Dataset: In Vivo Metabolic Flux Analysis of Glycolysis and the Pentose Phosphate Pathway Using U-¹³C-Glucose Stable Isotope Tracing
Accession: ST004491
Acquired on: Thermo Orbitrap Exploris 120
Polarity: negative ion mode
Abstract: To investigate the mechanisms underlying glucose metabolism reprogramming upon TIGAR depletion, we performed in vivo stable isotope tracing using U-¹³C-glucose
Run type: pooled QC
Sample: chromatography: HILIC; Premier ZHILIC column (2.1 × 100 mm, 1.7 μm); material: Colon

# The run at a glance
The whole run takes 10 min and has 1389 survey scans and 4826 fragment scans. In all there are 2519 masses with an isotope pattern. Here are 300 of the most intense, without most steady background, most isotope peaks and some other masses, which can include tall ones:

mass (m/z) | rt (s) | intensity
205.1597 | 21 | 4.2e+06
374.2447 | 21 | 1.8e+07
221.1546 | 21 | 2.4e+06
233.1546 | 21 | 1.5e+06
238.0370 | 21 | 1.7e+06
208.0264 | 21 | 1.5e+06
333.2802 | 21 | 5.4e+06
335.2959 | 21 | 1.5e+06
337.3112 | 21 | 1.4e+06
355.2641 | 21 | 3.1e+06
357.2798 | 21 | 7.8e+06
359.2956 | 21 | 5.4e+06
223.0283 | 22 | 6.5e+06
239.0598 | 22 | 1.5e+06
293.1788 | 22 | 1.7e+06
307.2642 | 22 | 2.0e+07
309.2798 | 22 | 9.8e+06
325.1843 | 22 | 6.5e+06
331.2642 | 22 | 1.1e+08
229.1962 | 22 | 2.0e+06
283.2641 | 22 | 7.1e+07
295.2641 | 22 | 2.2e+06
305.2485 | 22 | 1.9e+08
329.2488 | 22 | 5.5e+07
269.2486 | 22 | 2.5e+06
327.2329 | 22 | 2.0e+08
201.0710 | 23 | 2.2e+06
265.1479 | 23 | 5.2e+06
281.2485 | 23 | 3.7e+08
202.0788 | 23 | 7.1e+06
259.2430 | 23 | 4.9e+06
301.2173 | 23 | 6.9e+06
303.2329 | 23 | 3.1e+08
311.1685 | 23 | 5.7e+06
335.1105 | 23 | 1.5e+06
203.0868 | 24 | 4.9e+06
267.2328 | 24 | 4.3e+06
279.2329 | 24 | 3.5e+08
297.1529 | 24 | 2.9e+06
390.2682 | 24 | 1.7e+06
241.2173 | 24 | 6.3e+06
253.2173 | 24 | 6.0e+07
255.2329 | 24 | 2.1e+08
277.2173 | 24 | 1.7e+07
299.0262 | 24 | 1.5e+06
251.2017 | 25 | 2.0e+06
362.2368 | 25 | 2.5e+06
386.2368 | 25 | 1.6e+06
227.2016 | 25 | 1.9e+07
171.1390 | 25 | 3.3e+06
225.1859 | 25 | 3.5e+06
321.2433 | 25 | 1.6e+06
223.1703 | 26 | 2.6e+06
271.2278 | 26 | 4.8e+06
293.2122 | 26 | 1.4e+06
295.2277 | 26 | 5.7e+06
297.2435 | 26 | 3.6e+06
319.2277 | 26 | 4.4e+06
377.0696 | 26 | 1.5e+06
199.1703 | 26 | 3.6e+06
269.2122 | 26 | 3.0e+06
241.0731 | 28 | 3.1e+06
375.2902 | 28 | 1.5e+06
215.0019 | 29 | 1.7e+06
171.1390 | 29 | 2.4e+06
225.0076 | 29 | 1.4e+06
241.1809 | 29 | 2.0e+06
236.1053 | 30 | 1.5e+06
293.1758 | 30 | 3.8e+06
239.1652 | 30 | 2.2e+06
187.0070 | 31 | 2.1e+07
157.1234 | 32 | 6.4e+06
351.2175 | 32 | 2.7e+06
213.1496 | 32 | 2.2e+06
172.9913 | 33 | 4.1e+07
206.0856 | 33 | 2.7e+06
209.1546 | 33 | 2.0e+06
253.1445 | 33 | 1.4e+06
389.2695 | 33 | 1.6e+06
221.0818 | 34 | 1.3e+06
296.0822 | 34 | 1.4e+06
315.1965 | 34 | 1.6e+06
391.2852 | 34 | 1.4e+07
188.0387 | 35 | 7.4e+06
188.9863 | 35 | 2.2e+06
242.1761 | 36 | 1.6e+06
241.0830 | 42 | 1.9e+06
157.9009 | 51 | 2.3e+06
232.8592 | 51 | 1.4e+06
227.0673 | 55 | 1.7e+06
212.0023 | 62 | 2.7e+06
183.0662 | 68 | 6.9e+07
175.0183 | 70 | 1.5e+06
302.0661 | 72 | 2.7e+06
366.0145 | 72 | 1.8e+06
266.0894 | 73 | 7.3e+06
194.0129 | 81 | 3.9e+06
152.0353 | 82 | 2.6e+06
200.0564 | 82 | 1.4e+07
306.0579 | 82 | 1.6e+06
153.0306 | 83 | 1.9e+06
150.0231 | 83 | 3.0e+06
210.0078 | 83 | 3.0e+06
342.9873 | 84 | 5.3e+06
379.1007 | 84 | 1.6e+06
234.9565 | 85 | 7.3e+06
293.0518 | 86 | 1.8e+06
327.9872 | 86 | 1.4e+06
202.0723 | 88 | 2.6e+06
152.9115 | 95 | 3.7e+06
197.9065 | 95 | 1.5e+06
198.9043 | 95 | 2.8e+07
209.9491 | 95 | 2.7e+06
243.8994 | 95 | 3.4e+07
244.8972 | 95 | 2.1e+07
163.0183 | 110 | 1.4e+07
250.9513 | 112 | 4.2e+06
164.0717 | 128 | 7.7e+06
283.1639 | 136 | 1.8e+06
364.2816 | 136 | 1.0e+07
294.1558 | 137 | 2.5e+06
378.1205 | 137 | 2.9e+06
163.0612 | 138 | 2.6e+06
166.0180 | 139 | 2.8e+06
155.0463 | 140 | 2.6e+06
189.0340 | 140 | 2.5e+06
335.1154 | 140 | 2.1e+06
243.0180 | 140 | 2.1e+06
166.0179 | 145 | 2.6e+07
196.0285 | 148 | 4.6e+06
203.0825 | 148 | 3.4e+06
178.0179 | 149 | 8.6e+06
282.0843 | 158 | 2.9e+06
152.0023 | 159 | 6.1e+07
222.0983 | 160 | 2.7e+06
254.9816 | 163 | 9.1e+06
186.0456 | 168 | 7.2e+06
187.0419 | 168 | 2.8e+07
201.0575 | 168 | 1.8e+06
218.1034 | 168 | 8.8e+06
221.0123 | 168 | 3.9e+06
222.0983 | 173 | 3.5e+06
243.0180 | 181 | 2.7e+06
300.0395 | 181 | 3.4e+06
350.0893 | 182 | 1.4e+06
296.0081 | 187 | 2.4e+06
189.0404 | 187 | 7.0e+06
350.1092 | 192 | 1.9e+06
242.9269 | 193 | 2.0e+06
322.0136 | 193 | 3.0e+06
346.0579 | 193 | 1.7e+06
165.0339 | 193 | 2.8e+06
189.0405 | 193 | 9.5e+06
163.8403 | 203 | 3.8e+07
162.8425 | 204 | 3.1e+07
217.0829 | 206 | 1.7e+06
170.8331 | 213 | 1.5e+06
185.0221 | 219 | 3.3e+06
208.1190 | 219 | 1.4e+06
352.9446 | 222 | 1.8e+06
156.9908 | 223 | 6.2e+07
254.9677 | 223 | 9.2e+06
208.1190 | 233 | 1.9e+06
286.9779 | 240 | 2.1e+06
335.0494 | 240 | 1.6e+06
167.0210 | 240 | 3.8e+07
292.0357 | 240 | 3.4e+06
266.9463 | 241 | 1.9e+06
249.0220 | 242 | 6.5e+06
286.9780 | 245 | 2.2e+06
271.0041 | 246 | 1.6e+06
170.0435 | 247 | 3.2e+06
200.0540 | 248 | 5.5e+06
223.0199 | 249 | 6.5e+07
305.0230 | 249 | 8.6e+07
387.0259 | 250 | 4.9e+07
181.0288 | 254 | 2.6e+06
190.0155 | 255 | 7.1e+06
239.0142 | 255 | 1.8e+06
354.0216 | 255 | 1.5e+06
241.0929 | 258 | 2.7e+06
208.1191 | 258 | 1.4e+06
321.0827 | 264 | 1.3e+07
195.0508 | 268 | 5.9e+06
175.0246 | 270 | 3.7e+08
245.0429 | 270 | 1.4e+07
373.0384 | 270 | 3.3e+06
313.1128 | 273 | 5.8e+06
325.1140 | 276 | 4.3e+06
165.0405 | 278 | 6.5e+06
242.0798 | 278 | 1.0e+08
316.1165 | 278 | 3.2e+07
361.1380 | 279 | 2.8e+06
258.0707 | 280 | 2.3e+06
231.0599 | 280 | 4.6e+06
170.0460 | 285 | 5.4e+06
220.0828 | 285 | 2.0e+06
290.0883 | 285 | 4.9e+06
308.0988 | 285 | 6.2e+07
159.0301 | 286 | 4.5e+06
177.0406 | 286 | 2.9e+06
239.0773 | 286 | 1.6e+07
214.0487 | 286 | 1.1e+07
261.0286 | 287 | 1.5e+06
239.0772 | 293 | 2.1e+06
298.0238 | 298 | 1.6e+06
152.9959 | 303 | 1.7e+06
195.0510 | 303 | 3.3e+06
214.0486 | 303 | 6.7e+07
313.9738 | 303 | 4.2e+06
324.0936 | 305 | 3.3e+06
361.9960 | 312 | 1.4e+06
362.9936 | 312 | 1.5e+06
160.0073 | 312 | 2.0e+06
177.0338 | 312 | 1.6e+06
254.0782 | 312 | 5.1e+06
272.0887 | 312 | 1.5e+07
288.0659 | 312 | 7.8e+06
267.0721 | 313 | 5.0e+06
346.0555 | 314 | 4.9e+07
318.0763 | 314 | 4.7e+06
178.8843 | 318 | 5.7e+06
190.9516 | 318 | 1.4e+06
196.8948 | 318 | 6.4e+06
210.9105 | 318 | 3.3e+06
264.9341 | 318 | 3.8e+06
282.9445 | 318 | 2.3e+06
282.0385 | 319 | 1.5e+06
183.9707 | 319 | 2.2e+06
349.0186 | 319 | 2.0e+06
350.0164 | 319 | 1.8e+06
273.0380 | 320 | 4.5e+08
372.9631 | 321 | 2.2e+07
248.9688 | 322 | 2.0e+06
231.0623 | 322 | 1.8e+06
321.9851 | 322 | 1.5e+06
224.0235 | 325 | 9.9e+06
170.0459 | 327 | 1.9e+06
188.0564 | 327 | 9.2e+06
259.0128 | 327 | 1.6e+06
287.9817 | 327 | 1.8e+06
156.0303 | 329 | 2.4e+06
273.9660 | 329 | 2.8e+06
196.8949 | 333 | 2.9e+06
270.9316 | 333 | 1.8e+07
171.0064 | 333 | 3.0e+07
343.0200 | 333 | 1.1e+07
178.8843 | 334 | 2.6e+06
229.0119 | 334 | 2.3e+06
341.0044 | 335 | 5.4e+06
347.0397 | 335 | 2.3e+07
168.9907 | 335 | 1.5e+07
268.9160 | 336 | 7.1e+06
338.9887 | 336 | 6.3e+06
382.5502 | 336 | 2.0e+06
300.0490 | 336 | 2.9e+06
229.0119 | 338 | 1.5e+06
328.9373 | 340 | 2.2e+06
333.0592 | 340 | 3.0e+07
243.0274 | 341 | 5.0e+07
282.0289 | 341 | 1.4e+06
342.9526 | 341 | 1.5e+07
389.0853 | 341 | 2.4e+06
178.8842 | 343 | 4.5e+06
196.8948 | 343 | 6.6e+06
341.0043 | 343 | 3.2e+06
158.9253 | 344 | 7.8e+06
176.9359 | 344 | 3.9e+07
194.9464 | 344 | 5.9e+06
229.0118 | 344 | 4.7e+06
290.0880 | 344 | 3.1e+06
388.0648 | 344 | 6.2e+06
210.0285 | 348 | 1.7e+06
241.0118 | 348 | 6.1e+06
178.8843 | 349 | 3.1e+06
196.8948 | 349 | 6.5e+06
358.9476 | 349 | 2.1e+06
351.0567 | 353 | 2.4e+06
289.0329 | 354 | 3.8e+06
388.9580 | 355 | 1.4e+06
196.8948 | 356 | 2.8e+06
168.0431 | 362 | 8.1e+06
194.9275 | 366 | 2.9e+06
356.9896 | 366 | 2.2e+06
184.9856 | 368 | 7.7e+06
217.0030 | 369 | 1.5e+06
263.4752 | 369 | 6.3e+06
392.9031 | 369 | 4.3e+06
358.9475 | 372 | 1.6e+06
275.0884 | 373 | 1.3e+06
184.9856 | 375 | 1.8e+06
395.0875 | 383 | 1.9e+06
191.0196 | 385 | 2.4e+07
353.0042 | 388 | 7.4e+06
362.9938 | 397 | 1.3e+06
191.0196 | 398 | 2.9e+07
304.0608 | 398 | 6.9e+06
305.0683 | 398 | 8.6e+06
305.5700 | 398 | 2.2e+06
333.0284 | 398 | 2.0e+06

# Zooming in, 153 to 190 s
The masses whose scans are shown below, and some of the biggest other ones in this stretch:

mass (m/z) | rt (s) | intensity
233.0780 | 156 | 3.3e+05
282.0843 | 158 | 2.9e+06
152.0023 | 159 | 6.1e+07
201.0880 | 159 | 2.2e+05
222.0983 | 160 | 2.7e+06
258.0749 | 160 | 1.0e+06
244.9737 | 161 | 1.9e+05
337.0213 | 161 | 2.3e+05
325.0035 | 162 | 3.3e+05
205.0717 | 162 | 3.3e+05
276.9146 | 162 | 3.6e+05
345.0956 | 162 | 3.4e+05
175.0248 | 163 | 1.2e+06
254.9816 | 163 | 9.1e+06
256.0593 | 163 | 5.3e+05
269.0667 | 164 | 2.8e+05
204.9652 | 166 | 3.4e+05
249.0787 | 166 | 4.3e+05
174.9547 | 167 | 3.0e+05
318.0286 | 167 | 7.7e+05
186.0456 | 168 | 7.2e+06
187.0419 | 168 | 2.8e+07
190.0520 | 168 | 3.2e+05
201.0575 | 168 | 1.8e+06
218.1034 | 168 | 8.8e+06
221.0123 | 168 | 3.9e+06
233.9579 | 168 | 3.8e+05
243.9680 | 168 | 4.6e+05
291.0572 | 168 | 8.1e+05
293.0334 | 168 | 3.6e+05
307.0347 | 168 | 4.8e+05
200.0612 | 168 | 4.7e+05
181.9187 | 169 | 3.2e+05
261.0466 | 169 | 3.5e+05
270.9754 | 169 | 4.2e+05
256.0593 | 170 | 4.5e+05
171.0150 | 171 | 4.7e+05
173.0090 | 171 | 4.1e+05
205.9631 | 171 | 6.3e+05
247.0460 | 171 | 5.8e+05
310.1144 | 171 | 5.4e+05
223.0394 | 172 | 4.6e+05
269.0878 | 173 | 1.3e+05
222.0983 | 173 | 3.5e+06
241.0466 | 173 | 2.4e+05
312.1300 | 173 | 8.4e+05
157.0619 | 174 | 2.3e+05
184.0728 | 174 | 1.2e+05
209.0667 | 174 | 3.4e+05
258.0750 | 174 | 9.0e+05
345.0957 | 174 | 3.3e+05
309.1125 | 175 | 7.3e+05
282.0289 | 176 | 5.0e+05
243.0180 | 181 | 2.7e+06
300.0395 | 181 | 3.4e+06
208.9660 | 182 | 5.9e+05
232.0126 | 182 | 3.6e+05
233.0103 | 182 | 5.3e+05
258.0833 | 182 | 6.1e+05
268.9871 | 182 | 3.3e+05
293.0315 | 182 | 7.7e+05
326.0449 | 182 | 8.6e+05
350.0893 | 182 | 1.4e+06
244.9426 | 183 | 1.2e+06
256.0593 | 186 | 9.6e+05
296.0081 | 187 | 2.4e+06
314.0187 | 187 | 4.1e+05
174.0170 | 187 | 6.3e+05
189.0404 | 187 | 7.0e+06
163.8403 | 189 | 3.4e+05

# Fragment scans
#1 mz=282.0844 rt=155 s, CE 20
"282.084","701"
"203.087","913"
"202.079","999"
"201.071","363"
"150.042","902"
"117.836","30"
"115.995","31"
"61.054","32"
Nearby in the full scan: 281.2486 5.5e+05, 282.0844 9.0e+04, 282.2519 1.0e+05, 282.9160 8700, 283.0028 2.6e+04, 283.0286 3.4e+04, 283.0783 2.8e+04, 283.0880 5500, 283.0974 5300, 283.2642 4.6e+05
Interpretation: Mass differences fit C5H8O4 to 150.042. Best ion formula, uncertain: C10H12N5O5-. The spectrum may be mixed.

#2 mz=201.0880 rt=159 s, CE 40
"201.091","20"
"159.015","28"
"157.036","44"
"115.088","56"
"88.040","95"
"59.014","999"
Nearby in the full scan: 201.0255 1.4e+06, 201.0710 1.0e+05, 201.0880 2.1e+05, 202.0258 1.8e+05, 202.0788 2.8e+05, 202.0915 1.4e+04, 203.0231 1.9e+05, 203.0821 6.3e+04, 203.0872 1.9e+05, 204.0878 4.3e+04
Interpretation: Fragment formulas: 115.088 C5H11N2O-, 88.040 C3H6NO2-, 59.014 C2H3O2-. Ion C8H13N2O4-, likely [M-H]- of C8H14N2O4; structure open. (p = 0.96). Class: Carboxylic acids and derivatives.
Structure candidates for C8H14N2O4 [M-H]-, most likely first: 2-[[(2S)-2-acetamidopropanoyl]amino]propanoic acid, CC(=O)NC(C)C(=O)NC(C)C(=O)O 41%; 2-[acetyl-[(2S)-2-aminopropanoyl]amino]propanoic acid, CC(=O)N(C(=O)C(C)N)C(C)C(=O)O 21%; none of these 38%

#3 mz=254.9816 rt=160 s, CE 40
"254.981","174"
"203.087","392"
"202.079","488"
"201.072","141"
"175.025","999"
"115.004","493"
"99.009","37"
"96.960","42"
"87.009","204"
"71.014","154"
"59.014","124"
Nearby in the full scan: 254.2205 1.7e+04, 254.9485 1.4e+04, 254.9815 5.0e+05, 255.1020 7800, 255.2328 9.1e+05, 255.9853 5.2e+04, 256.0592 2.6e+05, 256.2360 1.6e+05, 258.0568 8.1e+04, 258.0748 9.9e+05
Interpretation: Fragment formulas: 175.025 C6H7O6-, 115.004 C4H3O4-, 96.960 HO4S-, 87.009 C3H3O3-, 71.014 C3H3O2-, 59.014 C2H3O2-. Ion C6H7O9S-, likely [M-H]- of C6H8O9S; structure open. (p = 0.95).
Structure candidates for C6H8O9S [M-H]-, most likely first: ascorbic acid 2-sulfate, O=C1OC(C(O)CO)C(O)=C1OS(=O)(=O)O 9%; Ascorbic acid 3-sulfate, O=C1OC(C(O)CO)C(OS(=O)(=O)O)=C1O 9%; none of these 82%

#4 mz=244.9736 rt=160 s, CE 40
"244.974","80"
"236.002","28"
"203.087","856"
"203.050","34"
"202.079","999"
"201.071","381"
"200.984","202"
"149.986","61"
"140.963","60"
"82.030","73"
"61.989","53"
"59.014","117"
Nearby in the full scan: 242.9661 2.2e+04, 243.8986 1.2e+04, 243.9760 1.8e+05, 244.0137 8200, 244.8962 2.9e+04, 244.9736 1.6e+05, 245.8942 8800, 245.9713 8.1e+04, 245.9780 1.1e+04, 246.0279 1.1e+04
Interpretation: Mass differences fit CO2 to 200.984. Formula: undetermined. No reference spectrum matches.

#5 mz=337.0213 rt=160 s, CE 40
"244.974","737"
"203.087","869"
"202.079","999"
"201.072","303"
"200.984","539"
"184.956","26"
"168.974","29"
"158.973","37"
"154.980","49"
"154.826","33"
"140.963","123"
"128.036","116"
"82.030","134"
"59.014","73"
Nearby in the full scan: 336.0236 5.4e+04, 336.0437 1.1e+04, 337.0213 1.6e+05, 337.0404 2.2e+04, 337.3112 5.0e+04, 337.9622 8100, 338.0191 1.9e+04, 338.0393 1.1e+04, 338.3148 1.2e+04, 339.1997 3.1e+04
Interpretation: Small ions: 128.036 C5H6NO3-, 82.030 C4H4NO-, 59.014 C2H3O2-. Formula: undetermined. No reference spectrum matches.

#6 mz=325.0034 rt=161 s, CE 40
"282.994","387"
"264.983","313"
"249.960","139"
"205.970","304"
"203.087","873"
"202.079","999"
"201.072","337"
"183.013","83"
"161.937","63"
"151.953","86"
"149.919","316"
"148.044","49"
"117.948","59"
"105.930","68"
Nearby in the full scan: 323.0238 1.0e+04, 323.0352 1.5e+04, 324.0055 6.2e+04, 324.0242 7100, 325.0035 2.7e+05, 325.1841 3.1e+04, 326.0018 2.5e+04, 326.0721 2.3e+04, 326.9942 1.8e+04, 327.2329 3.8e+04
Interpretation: Mass differences fit C2H2O to 282.994, C2H4O2 to 264.983. Formula: undetermined. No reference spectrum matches.

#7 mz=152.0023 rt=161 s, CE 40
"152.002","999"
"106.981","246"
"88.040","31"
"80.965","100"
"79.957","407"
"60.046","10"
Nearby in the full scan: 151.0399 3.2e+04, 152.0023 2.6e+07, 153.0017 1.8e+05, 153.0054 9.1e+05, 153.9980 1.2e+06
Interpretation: Assigned product ions: 106.981 C2H3O3S-, 80.965 HO3S-. Ion C3H6NO4S-, likely [M-H]- of C3H7NO4S; structure open. (p = 1.00). Class: Organic sulfonic acids and derivatives.
Structure candidates for C3H7NO4S [M-H]-, most likely first: 2-formamidoethanesulfonic acid, O=CNCCS(=O)(=O)O (in silico) 19%; none of these 81%

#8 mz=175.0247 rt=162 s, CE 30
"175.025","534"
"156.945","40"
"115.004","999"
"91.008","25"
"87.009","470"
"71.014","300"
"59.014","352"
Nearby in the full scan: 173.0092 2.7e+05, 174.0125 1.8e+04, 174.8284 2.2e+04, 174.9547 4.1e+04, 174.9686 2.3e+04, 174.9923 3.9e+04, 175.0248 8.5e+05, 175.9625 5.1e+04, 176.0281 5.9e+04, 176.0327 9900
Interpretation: Peaks explained: 115.004 C4H3O4-, 87.009 C3H3O3-, 59.014 C2H3O2-. The ion is C6H7O6-. (p = 1.00) Class: Dihydrofurans.

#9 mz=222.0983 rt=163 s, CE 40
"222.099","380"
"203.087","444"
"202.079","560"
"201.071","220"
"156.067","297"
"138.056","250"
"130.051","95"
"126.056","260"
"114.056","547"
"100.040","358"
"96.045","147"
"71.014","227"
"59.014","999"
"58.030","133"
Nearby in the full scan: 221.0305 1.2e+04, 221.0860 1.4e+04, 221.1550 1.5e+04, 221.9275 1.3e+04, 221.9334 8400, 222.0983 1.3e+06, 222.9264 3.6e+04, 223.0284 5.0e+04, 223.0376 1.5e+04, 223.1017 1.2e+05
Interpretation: Assigned ions: 156.067 C7H10NO3-, 138.056 C7H8NO2-, 126.056 C6H8NO2-, 114.056 C5H8NO2-, 100.040 C4H6NO2-, 59.014 C2H3O2-. Ion C8H16NO6-, likely [M-H]- of C8H17NO6; structure open. (p = 0.95). Class: Organooxygen compounds.
Structure candidates for C8H17NO6 [M-H]-, most likely first: N-(1,3,4,5,6-pentahydroxyhexan-2-yl)acetamide, CC(=O)NC(CO)C(O)C(O)C(O)CO 41%; N-[(2S,3R,4R,5R)-2,3,4,5,6-pentahydroxyhexyl]acetamide, CC(=O)NCC(O)C(O)C(O)C(O)CO 3%; CC(=O)NC(CO)C(O)C(CO)OCO 3%; none of these 53%

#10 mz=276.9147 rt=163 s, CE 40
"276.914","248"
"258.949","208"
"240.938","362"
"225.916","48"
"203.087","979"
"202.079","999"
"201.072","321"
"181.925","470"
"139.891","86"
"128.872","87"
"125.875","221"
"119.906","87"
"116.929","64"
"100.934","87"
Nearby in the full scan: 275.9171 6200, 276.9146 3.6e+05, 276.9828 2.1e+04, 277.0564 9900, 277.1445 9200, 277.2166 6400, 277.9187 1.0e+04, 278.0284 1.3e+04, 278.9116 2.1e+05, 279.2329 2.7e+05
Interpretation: Reads as inorganic or metal-containing ion. (p = 0.80)

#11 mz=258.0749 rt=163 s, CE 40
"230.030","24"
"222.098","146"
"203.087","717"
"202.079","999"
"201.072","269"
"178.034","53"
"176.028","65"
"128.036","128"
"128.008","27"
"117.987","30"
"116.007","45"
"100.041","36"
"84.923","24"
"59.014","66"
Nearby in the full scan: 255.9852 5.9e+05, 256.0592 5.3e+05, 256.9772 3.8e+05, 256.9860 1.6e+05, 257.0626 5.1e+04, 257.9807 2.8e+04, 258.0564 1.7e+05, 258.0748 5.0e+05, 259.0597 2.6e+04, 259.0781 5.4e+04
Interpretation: Appears at about the same time as scan 9, and together they fit one molecule, C8H17NO6, as [M-H]- there and [M+Cl]- here. That would make the ion C8H17ClNO6-.

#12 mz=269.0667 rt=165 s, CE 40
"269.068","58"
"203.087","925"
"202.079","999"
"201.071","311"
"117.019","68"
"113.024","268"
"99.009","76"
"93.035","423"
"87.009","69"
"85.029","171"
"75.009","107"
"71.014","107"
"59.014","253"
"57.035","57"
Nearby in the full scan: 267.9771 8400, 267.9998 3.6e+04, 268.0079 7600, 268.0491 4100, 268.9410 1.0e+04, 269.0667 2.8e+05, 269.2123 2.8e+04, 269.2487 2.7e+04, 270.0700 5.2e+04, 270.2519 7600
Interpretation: Mass differences fit C6H8O6 to 93.035. Fragments: 113.024 C5H5O3-, 93.035 C6H5O-. The ion is C12H13O7-. Much of the strong signal is not assigned to this ion.

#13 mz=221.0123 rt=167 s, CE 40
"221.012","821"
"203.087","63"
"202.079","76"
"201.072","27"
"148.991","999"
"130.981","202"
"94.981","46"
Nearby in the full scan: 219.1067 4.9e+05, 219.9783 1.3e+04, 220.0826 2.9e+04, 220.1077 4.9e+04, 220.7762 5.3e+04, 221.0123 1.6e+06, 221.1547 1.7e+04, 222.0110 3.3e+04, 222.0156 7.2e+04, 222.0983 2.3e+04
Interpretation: Assigned ions: 148.991 C4H5O4S-, 130.981 C4H3O3S-, 94.981 CH3O3S-. Level 4: C7H10O6S | [M-H]-.

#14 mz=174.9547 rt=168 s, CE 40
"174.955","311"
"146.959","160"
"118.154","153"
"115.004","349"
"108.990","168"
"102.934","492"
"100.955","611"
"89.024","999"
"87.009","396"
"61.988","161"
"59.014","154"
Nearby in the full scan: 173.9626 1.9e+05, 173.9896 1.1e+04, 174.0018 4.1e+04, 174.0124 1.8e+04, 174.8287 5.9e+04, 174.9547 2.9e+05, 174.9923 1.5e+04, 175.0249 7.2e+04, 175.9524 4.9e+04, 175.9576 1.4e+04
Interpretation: Mass differences fit CO to 146.959, C2H2O3 to 100.955. Formula: undetermined. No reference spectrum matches.

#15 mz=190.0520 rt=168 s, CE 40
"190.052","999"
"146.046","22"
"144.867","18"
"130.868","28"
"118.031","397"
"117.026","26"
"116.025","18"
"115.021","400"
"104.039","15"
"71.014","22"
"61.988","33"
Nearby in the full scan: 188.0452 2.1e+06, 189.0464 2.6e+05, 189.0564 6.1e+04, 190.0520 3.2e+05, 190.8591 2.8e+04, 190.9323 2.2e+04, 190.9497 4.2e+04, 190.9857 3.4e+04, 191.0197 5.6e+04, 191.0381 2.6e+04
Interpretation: Mass differences fit C2H5NO2 to 115.021. Small ions: 71.014 C3H3O2-. Formula: undetermined. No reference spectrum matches.

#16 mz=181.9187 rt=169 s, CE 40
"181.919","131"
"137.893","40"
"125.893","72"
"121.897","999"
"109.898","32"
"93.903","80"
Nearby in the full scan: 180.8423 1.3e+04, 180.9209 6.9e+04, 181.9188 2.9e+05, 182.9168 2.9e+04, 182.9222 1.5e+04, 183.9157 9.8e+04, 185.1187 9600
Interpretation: Reads as inorganic or metal-containing ion. (p = 0.80)

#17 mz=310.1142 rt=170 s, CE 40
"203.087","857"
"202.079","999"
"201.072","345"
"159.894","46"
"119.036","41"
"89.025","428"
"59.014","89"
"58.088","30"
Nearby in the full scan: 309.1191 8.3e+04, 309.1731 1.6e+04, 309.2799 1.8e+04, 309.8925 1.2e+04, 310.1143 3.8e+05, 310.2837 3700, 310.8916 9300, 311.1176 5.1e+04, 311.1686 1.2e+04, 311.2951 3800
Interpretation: Small ions: 89.025 C3H5O3-, 59.014 C2H3O2-. Formula: undetermined. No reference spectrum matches.

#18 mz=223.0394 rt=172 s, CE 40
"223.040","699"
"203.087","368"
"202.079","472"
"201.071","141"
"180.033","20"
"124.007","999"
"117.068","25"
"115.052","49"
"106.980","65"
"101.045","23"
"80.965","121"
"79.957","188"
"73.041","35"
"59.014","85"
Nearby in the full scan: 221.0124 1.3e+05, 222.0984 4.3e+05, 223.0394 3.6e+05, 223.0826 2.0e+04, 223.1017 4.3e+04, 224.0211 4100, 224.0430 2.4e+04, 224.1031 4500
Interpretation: Assigned product ions: 124.007 C2H6NO3S-, 115.052 C4H7N2O2-, 106.980 C2H3O3S-, 80.965 HO3S-, 59.014 C2H3O2-. Ion C6H11N2O5S-, likely [M-H]- of C6H12N2O5S; structure open. (p = 0.90). Class: Carboxylic acids and derivatives.
Structure candidates for C6H12N2O5S [M-H]-, most likely first: 2-[(2-acetamidoacetyl)amino]ethanesulfonic acid, CC(=O)NCC(=O)NCCS(=O)(=O)O 36%; CC(=O)C(N)C(=O)NCCS(=O)(=O)O (in silico) 5%; none of these 59%

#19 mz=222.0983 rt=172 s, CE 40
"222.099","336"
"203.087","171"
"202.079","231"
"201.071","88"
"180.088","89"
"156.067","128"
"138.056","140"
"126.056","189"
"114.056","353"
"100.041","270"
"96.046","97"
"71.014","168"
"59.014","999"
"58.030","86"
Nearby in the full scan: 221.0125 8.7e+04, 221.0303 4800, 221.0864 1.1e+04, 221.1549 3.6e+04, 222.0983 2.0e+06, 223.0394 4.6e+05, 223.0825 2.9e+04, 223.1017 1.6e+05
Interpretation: Fragments: 114.056 C5H8NO2-, 100.041 C4H6NO2-, 59.014 C2H3O2-. The ion is C8H16NO6-. (p = 1.00) Class: Organooxygen compounds.

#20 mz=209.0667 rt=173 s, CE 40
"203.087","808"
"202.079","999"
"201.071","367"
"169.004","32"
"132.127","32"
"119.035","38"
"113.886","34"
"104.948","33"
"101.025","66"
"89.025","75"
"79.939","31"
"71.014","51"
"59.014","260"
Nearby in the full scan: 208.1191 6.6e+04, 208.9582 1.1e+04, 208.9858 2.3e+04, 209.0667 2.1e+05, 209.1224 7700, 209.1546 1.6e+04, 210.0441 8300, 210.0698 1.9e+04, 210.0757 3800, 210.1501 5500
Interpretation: Fragment formulas: 101.025 C4H5O3-, 89.025 C3H5O3-, 71.014 C3H3O2-, 59.014 C2H3O2-. Ion C7H13O7-, likely [M-H]- of C7H14O7; structure open. Much of the strong signal is not assigned to this ion.

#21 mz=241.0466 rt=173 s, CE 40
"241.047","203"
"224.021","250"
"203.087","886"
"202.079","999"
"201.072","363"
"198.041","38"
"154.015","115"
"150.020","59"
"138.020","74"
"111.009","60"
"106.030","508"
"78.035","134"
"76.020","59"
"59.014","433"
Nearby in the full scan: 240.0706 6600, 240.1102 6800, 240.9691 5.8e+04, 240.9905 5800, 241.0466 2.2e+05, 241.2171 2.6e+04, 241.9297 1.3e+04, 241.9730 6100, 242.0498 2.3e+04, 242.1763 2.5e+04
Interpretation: Mass differences fit NH3 to 224.021. Small ions: 154.015 C6H4NO4-, 111.009 C5H3O3-, 78.035 C5H4N-, 59.014 C2H3O2-. Formula: undetermined. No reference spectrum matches.

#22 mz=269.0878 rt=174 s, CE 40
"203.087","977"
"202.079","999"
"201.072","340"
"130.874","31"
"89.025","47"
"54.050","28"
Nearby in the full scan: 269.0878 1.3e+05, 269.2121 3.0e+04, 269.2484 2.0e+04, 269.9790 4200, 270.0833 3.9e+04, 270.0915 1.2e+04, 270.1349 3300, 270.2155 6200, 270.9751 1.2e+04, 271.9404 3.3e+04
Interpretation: Comes out with scan 20, and together they fit one molecule, C7H14O7, as [M-H]- there and [M+CH3COO]- here. That would make the ion C9H17O9-.

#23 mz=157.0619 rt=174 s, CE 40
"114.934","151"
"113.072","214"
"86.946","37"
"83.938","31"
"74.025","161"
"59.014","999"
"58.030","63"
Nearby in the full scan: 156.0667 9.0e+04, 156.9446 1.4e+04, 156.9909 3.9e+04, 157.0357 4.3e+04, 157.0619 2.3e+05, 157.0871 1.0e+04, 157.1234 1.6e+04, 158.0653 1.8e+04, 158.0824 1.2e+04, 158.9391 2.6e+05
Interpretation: Fragment formulas: 113.072 C5H9N2O-, 74.025 C2H4NO2-, 59.014 C2H3O2-, 58.030 C2H4NO-. The ion is C6H9N2O3-. (p = 0.96)

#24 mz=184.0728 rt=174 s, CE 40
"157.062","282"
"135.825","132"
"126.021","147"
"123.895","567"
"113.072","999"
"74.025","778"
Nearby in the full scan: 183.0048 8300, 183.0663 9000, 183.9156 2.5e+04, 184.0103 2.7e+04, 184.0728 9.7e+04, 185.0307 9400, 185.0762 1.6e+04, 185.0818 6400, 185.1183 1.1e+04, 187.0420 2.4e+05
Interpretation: Mass differences fit HCN to 157.062. Fragment formulas: 157.062 C6H9N2O3-, 113.072 C5H9N2O-, 74.025 C2H4NO2-. Ion C7H10N3O3-, likely [M-H]- of C7H11N3O3; structure open. (p = 0.83). Class: Carboxylic acids and derivatives.
Structure candidates for C7H11N3O3 [M-H]-, most likely first: N#CC(N)CCC(=O)NCC(=O)O (in silico) 6%; 2-amino-5-(cyanomethylamino)-5-oxopentanoic acid, N#CCNC(=O)CCC(N)C(=O)O 4%; CC(C(=O)NCC(=O)O)N(C)C#N (in silico) 3%; none of these 87%

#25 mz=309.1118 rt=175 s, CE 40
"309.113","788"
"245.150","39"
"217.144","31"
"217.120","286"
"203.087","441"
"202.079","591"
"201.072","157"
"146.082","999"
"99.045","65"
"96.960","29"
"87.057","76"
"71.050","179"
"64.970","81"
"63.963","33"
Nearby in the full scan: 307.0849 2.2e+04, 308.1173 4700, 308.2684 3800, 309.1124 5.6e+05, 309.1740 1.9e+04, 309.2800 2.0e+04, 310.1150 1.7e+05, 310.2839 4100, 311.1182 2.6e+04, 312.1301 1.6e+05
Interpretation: Small ions: 146.082 C6H12NO3-, 99.045 C5H7O2-, 87.057 C3H7N2O-, 71.050 C4H7O-. Candidate ion formulas, none certain: C11H21N2O6S- 0.26. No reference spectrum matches.

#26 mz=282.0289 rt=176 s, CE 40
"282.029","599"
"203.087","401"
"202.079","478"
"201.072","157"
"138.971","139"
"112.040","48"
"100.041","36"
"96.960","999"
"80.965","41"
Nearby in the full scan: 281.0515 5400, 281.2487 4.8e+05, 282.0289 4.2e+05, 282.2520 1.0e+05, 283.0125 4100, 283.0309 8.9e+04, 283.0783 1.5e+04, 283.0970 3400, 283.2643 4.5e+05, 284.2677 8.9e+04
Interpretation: Reads as calcium adduct ion (CaC10H12NO6-). (p = 0.62)

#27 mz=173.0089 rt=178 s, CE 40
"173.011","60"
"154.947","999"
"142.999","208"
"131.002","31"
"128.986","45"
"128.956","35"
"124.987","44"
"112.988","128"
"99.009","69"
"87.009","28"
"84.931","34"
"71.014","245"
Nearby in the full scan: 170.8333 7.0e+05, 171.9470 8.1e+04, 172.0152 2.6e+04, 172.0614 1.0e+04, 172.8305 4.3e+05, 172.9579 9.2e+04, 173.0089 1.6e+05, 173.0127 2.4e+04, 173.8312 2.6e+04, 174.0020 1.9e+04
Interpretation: Assigned product ions: 142.999 C5H3O5-, 112.988 C4HO4-, 99.009 C4H3O3-, 71.014 C3H3O2-. The ion is C6H5O6-. The spectrum may be mixed.

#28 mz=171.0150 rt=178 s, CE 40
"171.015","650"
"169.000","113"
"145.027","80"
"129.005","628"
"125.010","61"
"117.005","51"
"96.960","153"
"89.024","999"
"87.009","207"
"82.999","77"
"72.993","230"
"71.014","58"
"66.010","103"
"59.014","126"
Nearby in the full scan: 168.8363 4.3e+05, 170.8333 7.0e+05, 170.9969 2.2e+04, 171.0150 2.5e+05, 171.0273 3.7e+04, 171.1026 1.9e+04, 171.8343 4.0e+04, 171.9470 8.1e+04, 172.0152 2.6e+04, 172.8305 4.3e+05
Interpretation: Mass differences fit C2H2O to 129.005. Formula: undetermined. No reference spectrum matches. The spectrum may be mixed.

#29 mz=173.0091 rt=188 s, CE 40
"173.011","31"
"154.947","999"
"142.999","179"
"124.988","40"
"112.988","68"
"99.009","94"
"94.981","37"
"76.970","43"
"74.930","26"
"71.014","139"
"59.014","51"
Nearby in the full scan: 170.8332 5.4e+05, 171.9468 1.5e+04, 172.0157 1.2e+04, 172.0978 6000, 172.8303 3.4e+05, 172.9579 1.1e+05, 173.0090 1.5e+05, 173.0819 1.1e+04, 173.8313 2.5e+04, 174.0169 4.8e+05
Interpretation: Assigned product ions: 142.999 C5H3O5-, 112.988 C4HO4-, 99.009 C4H3O3-, 71.014 C3H3O2-, 59.014 C2H3O2-. The ion is C6H5O6-. The spectrum may be mixed.

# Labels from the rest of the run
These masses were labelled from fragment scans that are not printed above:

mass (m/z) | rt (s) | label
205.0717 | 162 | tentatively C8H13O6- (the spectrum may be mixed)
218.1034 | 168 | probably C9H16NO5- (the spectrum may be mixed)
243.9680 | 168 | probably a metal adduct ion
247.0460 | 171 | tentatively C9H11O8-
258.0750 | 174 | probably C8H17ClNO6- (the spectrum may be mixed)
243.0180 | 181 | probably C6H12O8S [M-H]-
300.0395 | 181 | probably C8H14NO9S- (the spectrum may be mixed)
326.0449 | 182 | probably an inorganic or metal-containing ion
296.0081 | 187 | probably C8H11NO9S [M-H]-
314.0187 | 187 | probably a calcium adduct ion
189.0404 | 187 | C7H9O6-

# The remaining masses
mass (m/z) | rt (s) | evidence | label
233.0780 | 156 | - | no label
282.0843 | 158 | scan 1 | tentatively C10H12N5O5- (the spectrum may be mixed)
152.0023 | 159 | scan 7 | probably C3H7NO4S [M-H]-
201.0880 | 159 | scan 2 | probably C8H14N2O4 [M-H]-
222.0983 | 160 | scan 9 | probably C8H17NO6 [M-H]-
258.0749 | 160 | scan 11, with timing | probably [M+Cl]- of the molecule that gives 222.0983 (C8H17NO6)
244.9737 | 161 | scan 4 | no label
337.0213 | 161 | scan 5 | no label
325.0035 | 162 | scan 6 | no label
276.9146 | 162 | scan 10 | probably an inorganic or metal-containing ion
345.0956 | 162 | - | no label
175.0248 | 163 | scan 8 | C6H7O6-
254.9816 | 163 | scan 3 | probably C6H8O9S [M-H]-
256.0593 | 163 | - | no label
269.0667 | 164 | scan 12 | probably C12H13O7- (the spectrum may be mixed)
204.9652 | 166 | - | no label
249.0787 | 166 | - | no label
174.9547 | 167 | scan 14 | no label
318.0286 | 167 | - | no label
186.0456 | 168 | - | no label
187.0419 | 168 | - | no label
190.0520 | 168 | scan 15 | no label
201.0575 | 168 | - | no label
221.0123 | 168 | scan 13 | probably C7H10O6S [M-H]-
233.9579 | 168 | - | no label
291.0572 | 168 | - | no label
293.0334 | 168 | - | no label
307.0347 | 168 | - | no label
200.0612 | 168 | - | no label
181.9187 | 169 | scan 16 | probably an inorganic or metal-containing ion
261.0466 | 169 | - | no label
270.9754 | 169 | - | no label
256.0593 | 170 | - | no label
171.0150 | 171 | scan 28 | no label
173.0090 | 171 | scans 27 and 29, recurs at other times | probably C6H5O6- (the spectrum may be mixed) (perhaps background, or a peak's tail)
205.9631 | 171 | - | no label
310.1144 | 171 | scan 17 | no label
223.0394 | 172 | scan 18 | probably C6H12N2O5S [M-H]-
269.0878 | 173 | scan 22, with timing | probably [M+CH3COO]- of the molecule that gives 209.0667 (C7H14O7)
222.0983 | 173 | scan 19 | C8H16NO6-
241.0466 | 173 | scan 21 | no label
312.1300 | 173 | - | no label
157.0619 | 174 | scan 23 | C6H9N2O3-
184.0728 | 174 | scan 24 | probably C7H11N3O3 [M-H]-
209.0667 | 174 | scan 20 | probably C7H14O7 [M-H]- (the spectrum may be mixed)
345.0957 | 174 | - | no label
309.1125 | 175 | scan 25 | no label
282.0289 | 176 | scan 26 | probably a calcium adduct ion
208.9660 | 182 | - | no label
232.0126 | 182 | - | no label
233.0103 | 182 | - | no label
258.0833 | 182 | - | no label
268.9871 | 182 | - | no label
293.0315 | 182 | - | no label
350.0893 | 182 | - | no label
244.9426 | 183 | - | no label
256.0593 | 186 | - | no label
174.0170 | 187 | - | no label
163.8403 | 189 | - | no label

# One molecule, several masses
- At 160 s, 2 masses probably come from one molecule, C8H17NO6: 222.0983 [M-H]- and 258.0749 [M+Cl]-.
- At 174 s, 2 masses probably come from one molecule, C7H14O7: 209.0667 [M-H]- and 269.0878 [M+CH3COO]-.